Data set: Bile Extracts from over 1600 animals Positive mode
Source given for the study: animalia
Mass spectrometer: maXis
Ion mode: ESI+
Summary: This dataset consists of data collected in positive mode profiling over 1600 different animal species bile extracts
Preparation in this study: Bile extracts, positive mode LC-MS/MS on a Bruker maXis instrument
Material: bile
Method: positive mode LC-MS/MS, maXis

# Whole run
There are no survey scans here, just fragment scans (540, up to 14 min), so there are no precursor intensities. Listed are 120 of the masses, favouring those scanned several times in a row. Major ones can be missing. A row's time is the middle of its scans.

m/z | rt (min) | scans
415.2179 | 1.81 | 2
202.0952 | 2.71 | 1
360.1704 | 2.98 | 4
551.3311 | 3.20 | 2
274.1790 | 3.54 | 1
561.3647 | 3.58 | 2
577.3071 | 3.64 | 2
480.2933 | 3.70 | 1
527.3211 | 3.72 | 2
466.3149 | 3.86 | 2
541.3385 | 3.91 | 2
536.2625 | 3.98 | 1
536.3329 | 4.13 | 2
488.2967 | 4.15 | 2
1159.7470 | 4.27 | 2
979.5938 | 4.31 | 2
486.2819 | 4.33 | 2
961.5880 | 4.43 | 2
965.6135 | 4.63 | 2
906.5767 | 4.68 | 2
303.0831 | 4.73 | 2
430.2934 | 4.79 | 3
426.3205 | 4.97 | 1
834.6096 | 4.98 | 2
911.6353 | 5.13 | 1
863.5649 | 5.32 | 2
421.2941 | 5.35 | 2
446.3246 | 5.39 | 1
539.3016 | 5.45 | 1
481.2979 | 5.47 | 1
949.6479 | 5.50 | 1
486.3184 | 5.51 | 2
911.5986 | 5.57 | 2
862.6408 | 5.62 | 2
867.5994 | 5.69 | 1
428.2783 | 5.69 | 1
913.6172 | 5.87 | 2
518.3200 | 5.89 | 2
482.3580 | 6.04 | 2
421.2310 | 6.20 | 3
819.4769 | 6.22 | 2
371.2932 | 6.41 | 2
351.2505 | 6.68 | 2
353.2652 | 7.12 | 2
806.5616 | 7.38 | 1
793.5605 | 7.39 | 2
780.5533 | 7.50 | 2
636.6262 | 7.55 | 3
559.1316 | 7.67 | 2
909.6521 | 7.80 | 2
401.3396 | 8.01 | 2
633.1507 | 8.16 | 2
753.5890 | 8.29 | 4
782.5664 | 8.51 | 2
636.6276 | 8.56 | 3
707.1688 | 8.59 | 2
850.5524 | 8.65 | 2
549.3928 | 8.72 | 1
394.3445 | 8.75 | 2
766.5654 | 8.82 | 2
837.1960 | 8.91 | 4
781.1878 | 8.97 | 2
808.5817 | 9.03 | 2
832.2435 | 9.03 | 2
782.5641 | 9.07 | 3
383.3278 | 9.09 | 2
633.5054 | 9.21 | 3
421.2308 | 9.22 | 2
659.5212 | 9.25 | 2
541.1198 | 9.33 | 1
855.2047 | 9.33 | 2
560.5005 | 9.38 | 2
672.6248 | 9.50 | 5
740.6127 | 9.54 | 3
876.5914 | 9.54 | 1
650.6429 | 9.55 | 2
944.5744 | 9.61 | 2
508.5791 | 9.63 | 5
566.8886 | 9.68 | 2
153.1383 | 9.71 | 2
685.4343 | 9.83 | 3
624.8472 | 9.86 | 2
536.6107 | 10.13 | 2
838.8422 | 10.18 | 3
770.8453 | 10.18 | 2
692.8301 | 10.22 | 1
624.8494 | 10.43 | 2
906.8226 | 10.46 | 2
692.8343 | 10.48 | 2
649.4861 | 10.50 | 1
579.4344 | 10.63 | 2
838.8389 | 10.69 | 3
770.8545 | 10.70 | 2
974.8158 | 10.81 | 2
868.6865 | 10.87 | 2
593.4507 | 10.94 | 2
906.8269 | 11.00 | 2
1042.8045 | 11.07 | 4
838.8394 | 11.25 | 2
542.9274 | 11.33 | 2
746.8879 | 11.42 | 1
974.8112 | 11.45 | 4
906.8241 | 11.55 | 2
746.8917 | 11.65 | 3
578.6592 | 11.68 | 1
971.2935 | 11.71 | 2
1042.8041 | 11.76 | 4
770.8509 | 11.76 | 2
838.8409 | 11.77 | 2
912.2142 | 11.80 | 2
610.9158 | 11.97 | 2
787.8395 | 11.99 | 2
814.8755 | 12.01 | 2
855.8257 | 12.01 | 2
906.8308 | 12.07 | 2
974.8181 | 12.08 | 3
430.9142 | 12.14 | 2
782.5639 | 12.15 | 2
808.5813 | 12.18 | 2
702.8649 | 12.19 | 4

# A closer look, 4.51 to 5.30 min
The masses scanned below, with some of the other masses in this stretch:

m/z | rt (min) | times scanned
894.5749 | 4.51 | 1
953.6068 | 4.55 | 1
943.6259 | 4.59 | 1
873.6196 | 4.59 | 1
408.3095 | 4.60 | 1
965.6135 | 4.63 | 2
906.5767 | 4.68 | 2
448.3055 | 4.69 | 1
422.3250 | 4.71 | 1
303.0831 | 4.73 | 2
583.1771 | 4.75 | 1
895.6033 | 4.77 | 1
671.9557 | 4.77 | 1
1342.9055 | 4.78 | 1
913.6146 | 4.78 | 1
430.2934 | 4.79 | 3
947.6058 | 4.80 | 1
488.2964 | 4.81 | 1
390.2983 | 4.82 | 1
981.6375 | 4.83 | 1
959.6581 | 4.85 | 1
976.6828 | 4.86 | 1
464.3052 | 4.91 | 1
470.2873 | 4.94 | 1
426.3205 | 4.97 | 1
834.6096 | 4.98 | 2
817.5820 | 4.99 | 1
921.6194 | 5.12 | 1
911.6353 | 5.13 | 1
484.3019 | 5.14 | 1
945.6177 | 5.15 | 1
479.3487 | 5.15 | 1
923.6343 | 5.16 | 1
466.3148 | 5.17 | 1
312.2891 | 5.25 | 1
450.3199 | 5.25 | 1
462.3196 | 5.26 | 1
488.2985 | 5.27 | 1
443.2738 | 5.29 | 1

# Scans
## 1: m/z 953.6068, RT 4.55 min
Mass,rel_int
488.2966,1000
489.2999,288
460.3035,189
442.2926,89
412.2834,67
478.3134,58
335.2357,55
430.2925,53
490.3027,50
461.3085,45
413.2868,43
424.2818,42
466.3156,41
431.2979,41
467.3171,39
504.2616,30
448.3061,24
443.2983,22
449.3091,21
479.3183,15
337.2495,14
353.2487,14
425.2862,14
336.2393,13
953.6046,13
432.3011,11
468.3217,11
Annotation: Composition C52H86N2NaO12+; not identified further. Estimated probability 1.00. Likely class: Steroids and steroid derivatives.

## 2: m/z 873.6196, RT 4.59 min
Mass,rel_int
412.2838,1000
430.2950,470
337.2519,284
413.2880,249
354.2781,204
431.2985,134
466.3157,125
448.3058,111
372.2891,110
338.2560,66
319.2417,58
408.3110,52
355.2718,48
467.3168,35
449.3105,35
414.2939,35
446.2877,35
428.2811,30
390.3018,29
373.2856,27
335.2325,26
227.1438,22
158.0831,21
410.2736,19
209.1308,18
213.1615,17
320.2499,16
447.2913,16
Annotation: Likely formula C50H81NO10 ([M+NH4]+, ion C50H85N2O10+). Estimated probability 0.74.
Assigned peaks: 448.3058 C26H42NO5+ | 430.2950 C26H40NO4+ | 412.2838 C26H38NO3+ | 408.3110 C24H42NO4+ | 372.2891 C24H38NO2+ | 354.2781 C24H36NO+
Ranked candidates: CC(CCC(=O)NCC(=O)OC1CCC2(C)C(C1)CC(O)C1C2CC(O)C2(C)C(C(C)CCC(=O)O)CCC12)C1CCC2C3C(O)CC4CC(O)CCC4(C)C3CC(O)C12C as [M+NH4]+: 0.20 | CC(CCC(=O)NC(O)C(O)NC(=O)CCC(C)C1CCC2C3C(O)CC4CC(O)CCC4(C)C3CC(O)C12C)C1CCC2C3C(O)CC4CC(O)CCC4(C)C3CC(O)C12C as [M+H]+ (in silico): 0.06 | CC(CCC(=O)OC1CCC2(C)C(C1)CC(O)C1C2CC(O)C2(C)C(C(C)CCC(=O)NCC(=O)O)CCC12)C1CCC2C3C(O)CC4CC(O)CCC4(C)C3CC(O)C12C as [M+NH4]+: 0.05 | other: 0.69

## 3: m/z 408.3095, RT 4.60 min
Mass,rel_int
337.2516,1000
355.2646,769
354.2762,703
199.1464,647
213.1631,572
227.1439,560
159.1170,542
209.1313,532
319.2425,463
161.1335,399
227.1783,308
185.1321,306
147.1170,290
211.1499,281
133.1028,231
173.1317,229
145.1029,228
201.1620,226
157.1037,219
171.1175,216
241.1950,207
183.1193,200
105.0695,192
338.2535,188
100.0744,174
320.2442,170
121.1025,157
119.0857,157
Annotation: Composition C24H42NO4+; not identified further. Estimated probability 1.00.
Assigned peaks: 355.2646 C24H35O2+ (loss of 2 H2O + NH3) | 337.2516 C24H33O+ | 319.2425 C24H31+ | 213.1631 C16H21+ | 211.1499 C16H19+ | 209.1313 C16H17+ | 199.1464 C15H19+ | 185.1321 C14H17+ | 173.1317 C13H17+ | 171.1175 C13H15+ | 161.1335 C12H17+ | 159.1170 C12H15+ | 147.1170 C11H15+ | 145.1029 C11H13+ | 133.1028 C10H13+ | 121.1025 C9H13+ | 119.0857 C9H11+ | 105.0695 C8H9+ | 100.0744 C5H10NO+

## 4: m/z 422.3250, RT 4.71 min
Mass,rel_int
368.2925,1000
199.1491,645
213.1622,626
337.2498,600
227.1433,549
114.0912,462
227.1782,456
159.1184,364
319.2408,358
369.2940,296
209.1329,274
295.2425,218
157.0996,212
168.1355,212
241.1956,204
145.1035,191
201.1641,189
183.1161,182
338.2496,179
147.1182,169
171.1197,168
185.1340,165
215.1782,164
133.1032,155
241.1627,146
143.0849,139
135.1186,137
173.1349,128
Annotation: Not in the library, but it fragments like Ala-CA (CC(NC(=O)CCC(C)C1CCC2C3C(O)CC4CC(O)CCC4(C)C3CC(O)C12C)C(=O)O) offset by -58.0055 = -C2H2O2. That gives C25H43NO4 ([M+H]+). Treat the relationship as a lead only.
Assigned peaks: 337.2498 C24H33O+ | 319.2408 C24H31+ | 295.2425 C22H31+ | 227.1782 C17H23+ | 227.1433 C16H19O+ | 213.1622 C16H21+ | 209.1329 C16H17+ | 201.1641 C15H21+ | 199.1491 C15H19+ | 185.1340 C14H17+ | 183.1161 C14H15+ | 159.1184 C12H15+ | 147.1182 C11H15+ | 114.0912 C6H12NO+

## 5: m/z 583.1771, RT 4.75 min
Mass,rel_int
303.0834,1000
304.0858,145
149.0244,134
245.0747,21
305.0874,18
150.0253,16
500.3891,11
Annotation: Composition C28H32NaO12+; not identified further. Estimated probability 0.93. Likely class: Benzene and substituted derivatives.
Assigned peaks: 149.0244 C8H5O3+

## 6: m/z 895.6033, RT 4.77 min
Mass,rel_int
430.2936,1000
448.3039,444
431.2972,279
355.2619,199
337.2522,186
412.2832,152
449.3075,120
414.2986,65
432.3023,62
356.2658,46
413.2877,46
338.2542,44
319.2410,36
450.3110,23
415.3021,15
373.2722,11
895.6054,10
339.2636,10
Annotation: Composition C52H83N2O10+; not identified further. Estimated probability 0.93.
Assigned peaks: 895.6054 precursor | 430.2936 C26H40NO4+ | 414.2986 C26H40NO3+ | 412.2832 C26H38NO3+

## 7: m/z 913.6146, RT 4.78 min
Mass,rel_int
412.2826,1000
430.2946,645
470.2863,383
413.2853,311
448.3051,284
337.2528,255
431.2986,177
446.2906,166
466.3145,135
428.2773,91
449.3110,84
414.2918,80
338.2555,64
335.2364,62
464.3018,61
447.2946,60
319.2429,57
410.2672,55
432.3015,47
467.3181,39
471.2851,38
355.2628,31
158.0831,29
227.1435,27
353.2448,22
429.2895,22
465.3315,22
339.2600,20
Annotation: Tentatively CC(CCC(=O)NCC(=O)OC1CCC2(C)C(C1)CC(O)C1C2CC(O)C2(C)C(C(C)CCC(=O)NCC(=O)O)CCC12)C1CCC2C3C(O)CC4CC(O)CCC4(C)C3CC(O)C12C (C52H84N2O11, [M+H]+). Estimated probability 0.51.
Assigned peaks: 464.3018 C26H42NO6+ | 446.2906 C26H40NO5+ | 430.2946 C26H40NO4+ | 337.2528 C24H33O+ | 319.2429 C24H31+
Ranked candidates for C52H84N2O11 [M+H]+: CC(CCC(=O)NCC(=O)OC1CCC2(C)C(C1)CC(O)C1C2CC(O)C2(C)C(C(C)CCC(=O)NCC(=O)O)CCC12)C1CCC2C3C(O)CC4CC(O)CCC4(C)C3CC(O)C12C: 0.51 | other: 0.49

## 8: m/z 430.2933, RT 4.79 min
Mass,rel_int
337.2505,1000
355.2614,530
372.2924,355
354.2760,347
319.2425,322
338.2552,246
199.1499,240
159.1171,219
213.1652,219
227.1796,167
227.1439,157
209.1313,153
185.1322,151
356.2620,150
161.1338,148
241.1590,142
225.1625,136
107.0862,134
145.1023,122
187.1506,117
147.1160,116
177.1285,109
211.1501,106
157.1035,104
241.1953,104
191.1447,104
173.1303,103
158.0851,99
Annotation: Composition C26H40NO4+; not identified further. Estimated probability 0.99.
Assigned peaks: 372.2924 C24H38NO2+ (loss of C2H2O2) | 355.2614 C24H35O2+ (loss of C2H5NO2) | 337.2505 C24H33O+ (loss of C2H7NO3) | 319.2425 C24H31+ | 241.1953 C18H25+ | 241.1590 C17H21O+ | 227.1796 C17H23+ | 227.1439 C16H19O+ | 225.1625 C17H21+ | 213.1652 C16H21+ | 211.1501 C16H19+ | 209.1313 C16H17+ | 199.1499 C15H19+ | 191.1447 C13H19O+ | 185.1322 C14H17+ | 177.1285 C12H17O+ | 161.1338 C12H17+ | 159.1171 C12H15+ | 147.1160 C11H15+ | 145.1023 C11H13+ | 107.0862 C8H11+

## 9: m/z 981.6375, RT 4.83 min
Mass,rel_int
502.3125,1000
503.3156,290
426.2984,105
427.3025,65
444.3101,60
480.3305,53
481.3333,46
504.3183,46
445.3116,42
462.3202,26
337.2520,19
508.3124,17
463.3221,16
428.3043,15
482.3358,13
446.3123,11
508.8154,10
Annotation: Tentative composition C54H90N2NaO12+. Estimated probability 0.82. Likely class: Steroids and steroid derivatives.

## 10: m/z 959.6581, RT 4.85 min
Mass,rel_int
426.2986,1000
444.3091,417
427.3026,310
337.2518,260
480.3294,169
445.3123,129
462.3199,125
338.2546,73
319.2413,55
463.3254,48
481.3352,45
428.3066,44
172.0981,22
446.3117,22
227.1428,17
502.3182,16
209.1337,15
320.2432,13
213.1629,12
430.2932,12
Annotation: Composition C54H91N2O12+; not identified further. Estimated probability 0.95.
Assigned peaks: 426.2986 C27H40NO3+
Ranked candidates for C27H45NO6 [2M+H]+: Cholylsarcosine, CC(CCC(=O)N(C)CC(=O)O)C1CCC2C3C(O)CC4CC(O)CCC4(C)C3CC(O)C12C: 0.13 | COC1CC2CC(O)CCC2(C)C2CC(O)C3(C)C(C(C)CCC(=O)NCC(=O)O)CCC3C12: 0.13 | COC1CCC2(C)C(C1)CC(O)C1C2CC(O)C2(C)C(C(C)CCC(=O)NCC(=O)O)CCC12: 0.10 | COC(=O)CNC(=O)CCC(C)C1CCC2C3C(O)CC4CC(O)CCC4(C)C3CC(O)C12C (in silico): 0.09 | Ala-CA, CC(NC(=O)CCC(C)C1CCC2C3C(O)CC4CC(O)CCC4(C)C3CC(O)C12C)C(=O)O: 0.06 | other: 0.49

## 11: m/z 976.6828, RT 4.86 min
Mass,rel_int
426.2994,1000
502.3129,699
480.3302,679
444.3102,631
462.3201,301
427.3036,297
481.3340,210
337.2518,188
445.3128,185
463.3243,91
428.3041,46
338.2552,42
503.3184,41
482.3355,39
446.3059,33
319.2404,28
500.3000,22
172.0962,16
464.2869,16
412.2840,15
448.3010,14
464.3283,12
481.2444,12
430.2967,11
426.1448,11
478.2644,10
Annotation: Tentative composition C54H94N3O12+. This ion alone may not settle the call. Estimated probability 0.76.

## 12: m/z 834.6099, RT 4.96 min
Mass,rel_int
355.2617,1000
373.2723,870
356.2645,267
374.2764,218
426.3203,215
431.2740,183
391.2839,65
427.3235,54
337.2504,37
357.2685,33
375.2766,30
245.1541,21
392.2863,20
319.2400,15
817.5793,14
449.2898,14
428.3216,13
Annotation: Composition C48H84NO10+; not identified further. Estimated probability 0.97. Likely class: Steroids and steroid derivatives.
Assigned peaks: 431.2740 C33H35+ | 391.2839 C24H39O4+ | 373.2723 C24H37O3+ | 355.2617 C24H35O2+

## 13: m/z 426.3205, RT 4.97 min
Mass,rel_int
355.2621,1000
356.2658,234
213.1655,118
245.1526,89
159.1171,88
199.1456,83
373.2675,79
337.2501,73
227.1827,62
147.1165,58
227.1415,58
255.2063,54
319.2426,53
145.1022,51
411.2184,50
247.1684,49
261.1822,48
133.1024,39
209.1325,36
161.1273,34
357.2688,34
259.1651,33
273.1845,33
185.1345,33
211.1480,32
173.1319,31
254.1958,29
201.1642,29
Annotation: [M+NH4]+ of C24H40O5: cholic acid, CC(CCC(=O)O)C1CCC2C3C(O)CC4CC(O)CCC4(C)C3CC(O)C12C, or an isomer much like it. Estimated probability 0.97.
Assigned peaks: 355.2621 C24H35O2+ | 337.2501 C24H33O+ | 227.1415 C16H19O+ | 213.1655 C16H21+ | 159.1171 C12H15+ | 147.1165 C11H15+ | 145.1022 C11H13+
Ranked candidates for C24H40O5 [M+NH4]+: cholic acid, CC(CCC(=O)O)C1CCC2C3C(O)CC4CC(O)CCC4(C)C3CC(O)C12C: 0.44 | Muricholic acid, CC(CCC(=O)O)C1CCC2C3C(O)C(O)C4CC(O)CCC4(C)C3CCC12C: 0.10 | CC(CCC(=O)O)C1C(O)CC2C3C(O)CC4CCCCC4(C)C3CC(O)C21C: 0.07 | CC(CCC(=O)O)C1CC(O)C2C3CCC4CC(O)CCC4(C)C3C(O)CC12C: 0.05 | 1,3,12-Trihydroxycholan-24-oic acid, CC(CCC(=O)O)C1CCC2C3CCC4CC(O)CC(O)C4(C)C3CC(O)C12C: 0.04 | other: 0.30

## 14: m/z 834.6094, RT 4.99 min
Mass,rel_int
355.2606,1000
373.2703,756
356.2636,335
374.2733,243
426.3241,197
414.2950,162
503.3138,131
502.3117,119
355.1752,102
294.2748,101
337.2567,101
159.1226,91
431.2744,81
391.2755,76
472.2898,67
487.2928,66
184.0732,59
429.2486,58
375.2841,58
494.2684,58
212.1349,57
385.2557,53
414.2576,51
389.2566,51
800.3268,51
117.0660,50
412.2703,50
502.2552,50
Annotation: Elutes with scan 13, and the two masses fit one molecule, C24H40O5, as [M+NH4]+ there and [2M+NH4]+ here. So this ion is probably C48H84NO10+.
Assigned peaks: 487.2928 C25H43O9+ | 472.2898 C24H42NO8+ | 431.2744 C33H35+ | 429.2486 C22H37O8+ | 426.3241 C24H44NO5+ | 412.2703 C22H38NO6+ | 355.2606 C24H35O2+ | 355.1752 C18H27O7+

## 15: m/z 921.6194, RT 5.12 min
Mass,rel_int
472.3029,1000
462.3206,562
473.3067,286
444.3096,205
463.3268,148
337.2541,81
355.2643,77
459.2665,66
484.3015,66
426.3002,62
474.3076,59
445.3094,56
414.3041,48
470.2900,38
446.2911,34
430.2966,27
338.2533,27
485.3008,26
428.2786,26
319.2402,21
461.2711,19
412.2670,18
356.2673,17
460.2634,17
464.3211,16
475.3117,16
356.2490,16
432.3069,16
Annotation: Tentative composition C52H86N2NaO10+. Estimated probability 0.55.

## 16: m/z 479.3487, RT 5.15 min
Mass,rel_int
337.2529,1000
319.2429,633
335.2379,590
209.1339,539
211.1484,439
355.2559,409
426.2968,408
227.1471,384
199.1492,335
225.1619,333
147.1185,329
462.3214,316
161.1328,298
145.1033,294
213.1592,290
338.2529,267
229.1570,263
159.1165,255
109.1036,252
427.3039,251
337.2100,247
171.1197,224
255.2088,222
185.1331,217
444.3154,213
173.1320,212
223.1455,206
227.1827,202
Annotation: Likely formula C27H43NO5 ([M+NH4]+, ion C27H47N2O5+). A better scan would help confirm this. Estimated probability 0.87.
Assigned peaks: 462.3214 C27H44NO5+ (loss of NH3) | 444.3154 C27H42NO4+ (loss of H2O + NH3) | 426.2968 C27H40NO3+ (loss of 2 H2O + NH3) | 337.2529 C24H33O+ | 337.2100 C18H29N2O4+ | 335.2379 C24H31O+ | 319.2429 C24H31+ | 223.1455 C12H19N2O2+ | 213.1592 C11H21N2O2+ | 211.1484 C16H19+ | 209.1339 C16H17+ | 199.1492 C15H19+ | 185.1331 C14H17+ | 173.1320 C13H17+ | 161.1328 C12H17+ | 159.1165 C12H15+ | 147.1185 C11H15+
Ranked candidates for C27H43NO5 [M+NH4]+: 7-oxoalaninolithocholic acid, CC(NC(=O)CCC(C)C1CCC2C3C(=O)CC4CC(O)CCC4(C)C3CCC12C)C(=O)O: 0.37 | other: 0.63

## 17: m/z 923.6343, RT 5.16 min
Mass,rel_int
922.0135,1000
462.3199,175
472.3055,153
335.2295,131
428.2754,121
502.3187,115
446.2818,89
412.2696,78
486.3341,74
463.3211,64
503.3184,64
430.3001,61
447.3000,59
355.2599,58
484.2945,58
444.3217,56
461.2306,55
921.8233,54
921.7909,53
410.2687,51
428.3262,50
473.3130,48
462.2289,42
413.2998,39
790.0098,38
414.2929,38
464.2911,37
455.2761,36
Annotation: Tentative composition C54H87N2O10+. This ion alone may not settle the call. Some main peaks are unassigned, so the spectrum may be mixed.

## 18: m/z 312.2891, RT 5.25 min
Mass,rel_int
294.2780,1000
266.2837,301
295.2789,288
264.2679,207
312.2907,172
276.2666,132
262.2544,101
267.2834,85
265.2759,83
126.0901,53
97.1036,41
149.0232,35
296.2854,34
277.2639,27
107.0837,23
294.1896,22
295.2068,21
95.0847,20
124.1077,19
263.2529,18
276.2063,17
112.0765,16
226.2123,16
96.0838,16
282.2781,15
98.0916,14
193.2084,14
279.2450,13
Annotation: Composition C19H38NO2+; not identified further. Estimated probability 1.00.
Assigned peaks: 312.2907 precursor | 294.2780 C19H36NO+ (loss of H2O) | 276.2666 C19H34N+ (loss of 2 H2O) | 266.2837 C18H36N+ (loss of CH2O2) | 264.2679 C18H34N+ (loss of CH4O2) | 262.2544 C18H32N+ | 126.0901 C7H12NO+

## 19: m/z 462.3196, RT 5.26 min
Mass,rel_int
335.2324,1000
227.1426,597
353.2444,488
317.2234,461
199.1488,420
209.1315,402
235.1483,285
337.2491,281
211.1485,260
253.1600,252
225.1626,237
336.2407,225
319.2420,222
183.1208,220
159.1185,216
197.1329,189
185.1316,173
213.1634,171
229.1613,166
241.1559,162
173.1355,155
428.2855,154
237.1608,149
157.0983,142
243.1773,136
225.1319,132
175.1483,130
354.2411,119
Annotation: Composition C27H44NO5+; not identified further. Estimated probability 0.92.
Assigned peaks: 353.2444 C24H33O2+ | 319.2420 C24H31+ | 253.1600 C18H21O+ | 243.1773 C17H23O+ | 235.1483 C18H19+ | 229.1613 C16H21O+ | 227.1426 C16H19O+ | 225.1626 C17H21+ | 213.1634 C16H21+ | 211.1485 C16H19+ | 209.1315 C16H17+ | 199.1488 C15H19+ | 197.1329 C15H17+ | 185.1316 C14H17+ | 175.1483 C13H19+ | 159.1185 C12H15+

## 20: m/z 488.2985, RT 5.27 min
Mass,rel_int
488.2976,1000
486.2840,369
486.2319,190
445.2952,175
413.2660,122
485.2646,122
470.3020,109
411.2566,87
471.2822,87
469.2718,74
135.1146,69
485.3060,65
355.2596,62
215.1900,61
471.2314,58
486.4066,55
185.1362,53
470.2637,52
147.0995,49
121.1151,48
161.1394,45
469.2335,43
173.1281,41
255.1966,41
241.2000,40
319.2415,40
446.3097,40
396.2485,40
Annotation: Tentative composition C26H43NNaO6+. A better scan would help confirm this.

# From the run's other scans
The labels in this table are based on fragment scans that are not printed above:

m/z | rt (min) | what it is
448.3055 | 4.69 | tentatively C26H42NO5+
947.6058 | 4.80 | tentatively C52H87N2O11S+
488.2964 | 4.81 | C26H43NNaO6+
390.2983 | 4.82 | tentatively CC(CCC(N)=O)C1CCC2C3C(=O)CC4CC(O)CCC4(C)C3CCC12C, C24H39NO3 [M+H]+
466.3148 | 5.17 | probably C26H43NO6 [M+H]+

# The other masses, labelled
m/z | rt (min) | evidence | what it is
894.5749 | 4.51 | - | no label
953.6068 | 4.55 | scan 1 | C52H86N2NaO12+
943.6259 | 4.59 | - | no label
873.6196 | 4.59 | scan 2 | probably C50H81NO10 [M+NH4]+
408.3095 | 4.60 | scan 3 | C24H42NO4+
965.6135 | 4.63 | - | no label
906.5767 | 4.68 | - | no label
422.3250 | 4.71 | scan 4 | probably C25H43NO4 [M+H]+
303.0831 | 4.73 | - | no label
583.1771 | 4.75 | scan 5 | C28H32NaO12+
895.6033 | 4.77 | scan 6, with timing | probably [M+H-H2O]+ of the molecule that gives 913.6146 (C52H84N2O11)
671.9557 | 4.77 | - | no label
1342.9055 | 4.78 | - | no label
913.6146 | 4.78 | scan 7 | tentatively CC(CCC(=O)NCC(=O)OC1CCC2(C)C(C1)CC(O)C1C2CC(O)C2(C)C(C(C)CCC(=O)NCC(=O)O)CCC12)C1CCC2C3C(O)CC4CC(O)CCC4(C)C3CC(O)C12C, C52H84N2O11 [M+H]+
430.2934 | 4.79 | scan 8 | C26H40NO4+
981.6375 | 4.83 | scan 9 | tentatively C54H90N2NaO12+
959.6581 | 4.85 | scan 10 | C54H91N2O12+
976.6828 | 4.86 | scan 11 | tentatively C54H94N3O12+
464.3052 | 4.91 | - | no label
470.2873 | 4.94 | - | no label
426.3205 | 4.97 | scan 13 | cholic acid or an isomer, C24H40O5 [M+NH4]+
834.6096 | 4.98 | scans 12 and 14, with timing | probably [2M+NH4]+ of the molecule that gives 426.3205 (cholic acid or an isomer)
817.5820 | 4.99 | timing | probably [2M+H]+ of the molecule that gives 426.3205 (cholic acid or an isomer)
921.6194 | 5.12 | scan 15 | tentatively C52H86N2NaO10+
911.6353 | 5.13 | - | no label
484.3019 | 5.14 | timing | probably [M+Na]+ of the molecule that gives 479.3487 (C27H43NO5)
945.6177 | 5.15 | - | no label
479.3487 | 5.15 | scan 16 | probably C27H43NO5 [M+NH4]+
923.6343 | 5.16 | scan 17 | tentatively C54H87N2O10+ (the spectrum may be mixed)
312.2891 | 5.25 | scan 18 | C19H38NO2+
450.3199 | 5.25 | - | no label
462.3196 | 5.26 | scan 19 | C27H44NO5+
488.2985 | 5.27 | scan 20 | tentatively C26H43NNaO6+
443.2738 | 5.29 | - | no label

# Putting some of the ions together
- At 4.78 min, 2 masses probably come from one molecule, tentatively CC(CCC(=O)NCC(=O)OC1CCC2(C)C(C1)CC(O)C1C2CC(O)C2(C)C(C(C)CCC(=O)NCC(=O)O)CCC12)C1CCC2C3C(O)CC4CC(O)CCC4(C)C3CC(O)C12C (C52H84N2O11): 913.6146 [M+H]+ and 895.6033 [M+H-H2O]+.
- At 4.97 min, 3 masses probably come from one molecule, cholic acid or an isomer (C24H40O5): 426.3205 [M+NH4]+, 817.5820 [2M+H]+ and 834.6096 [2M+NH4]+.
- At 5.15 min, 2 masses probably come from one molecule, C27H43NO5: 479.3487 [M+NH4]+ and 484.3019 [M+Na]+.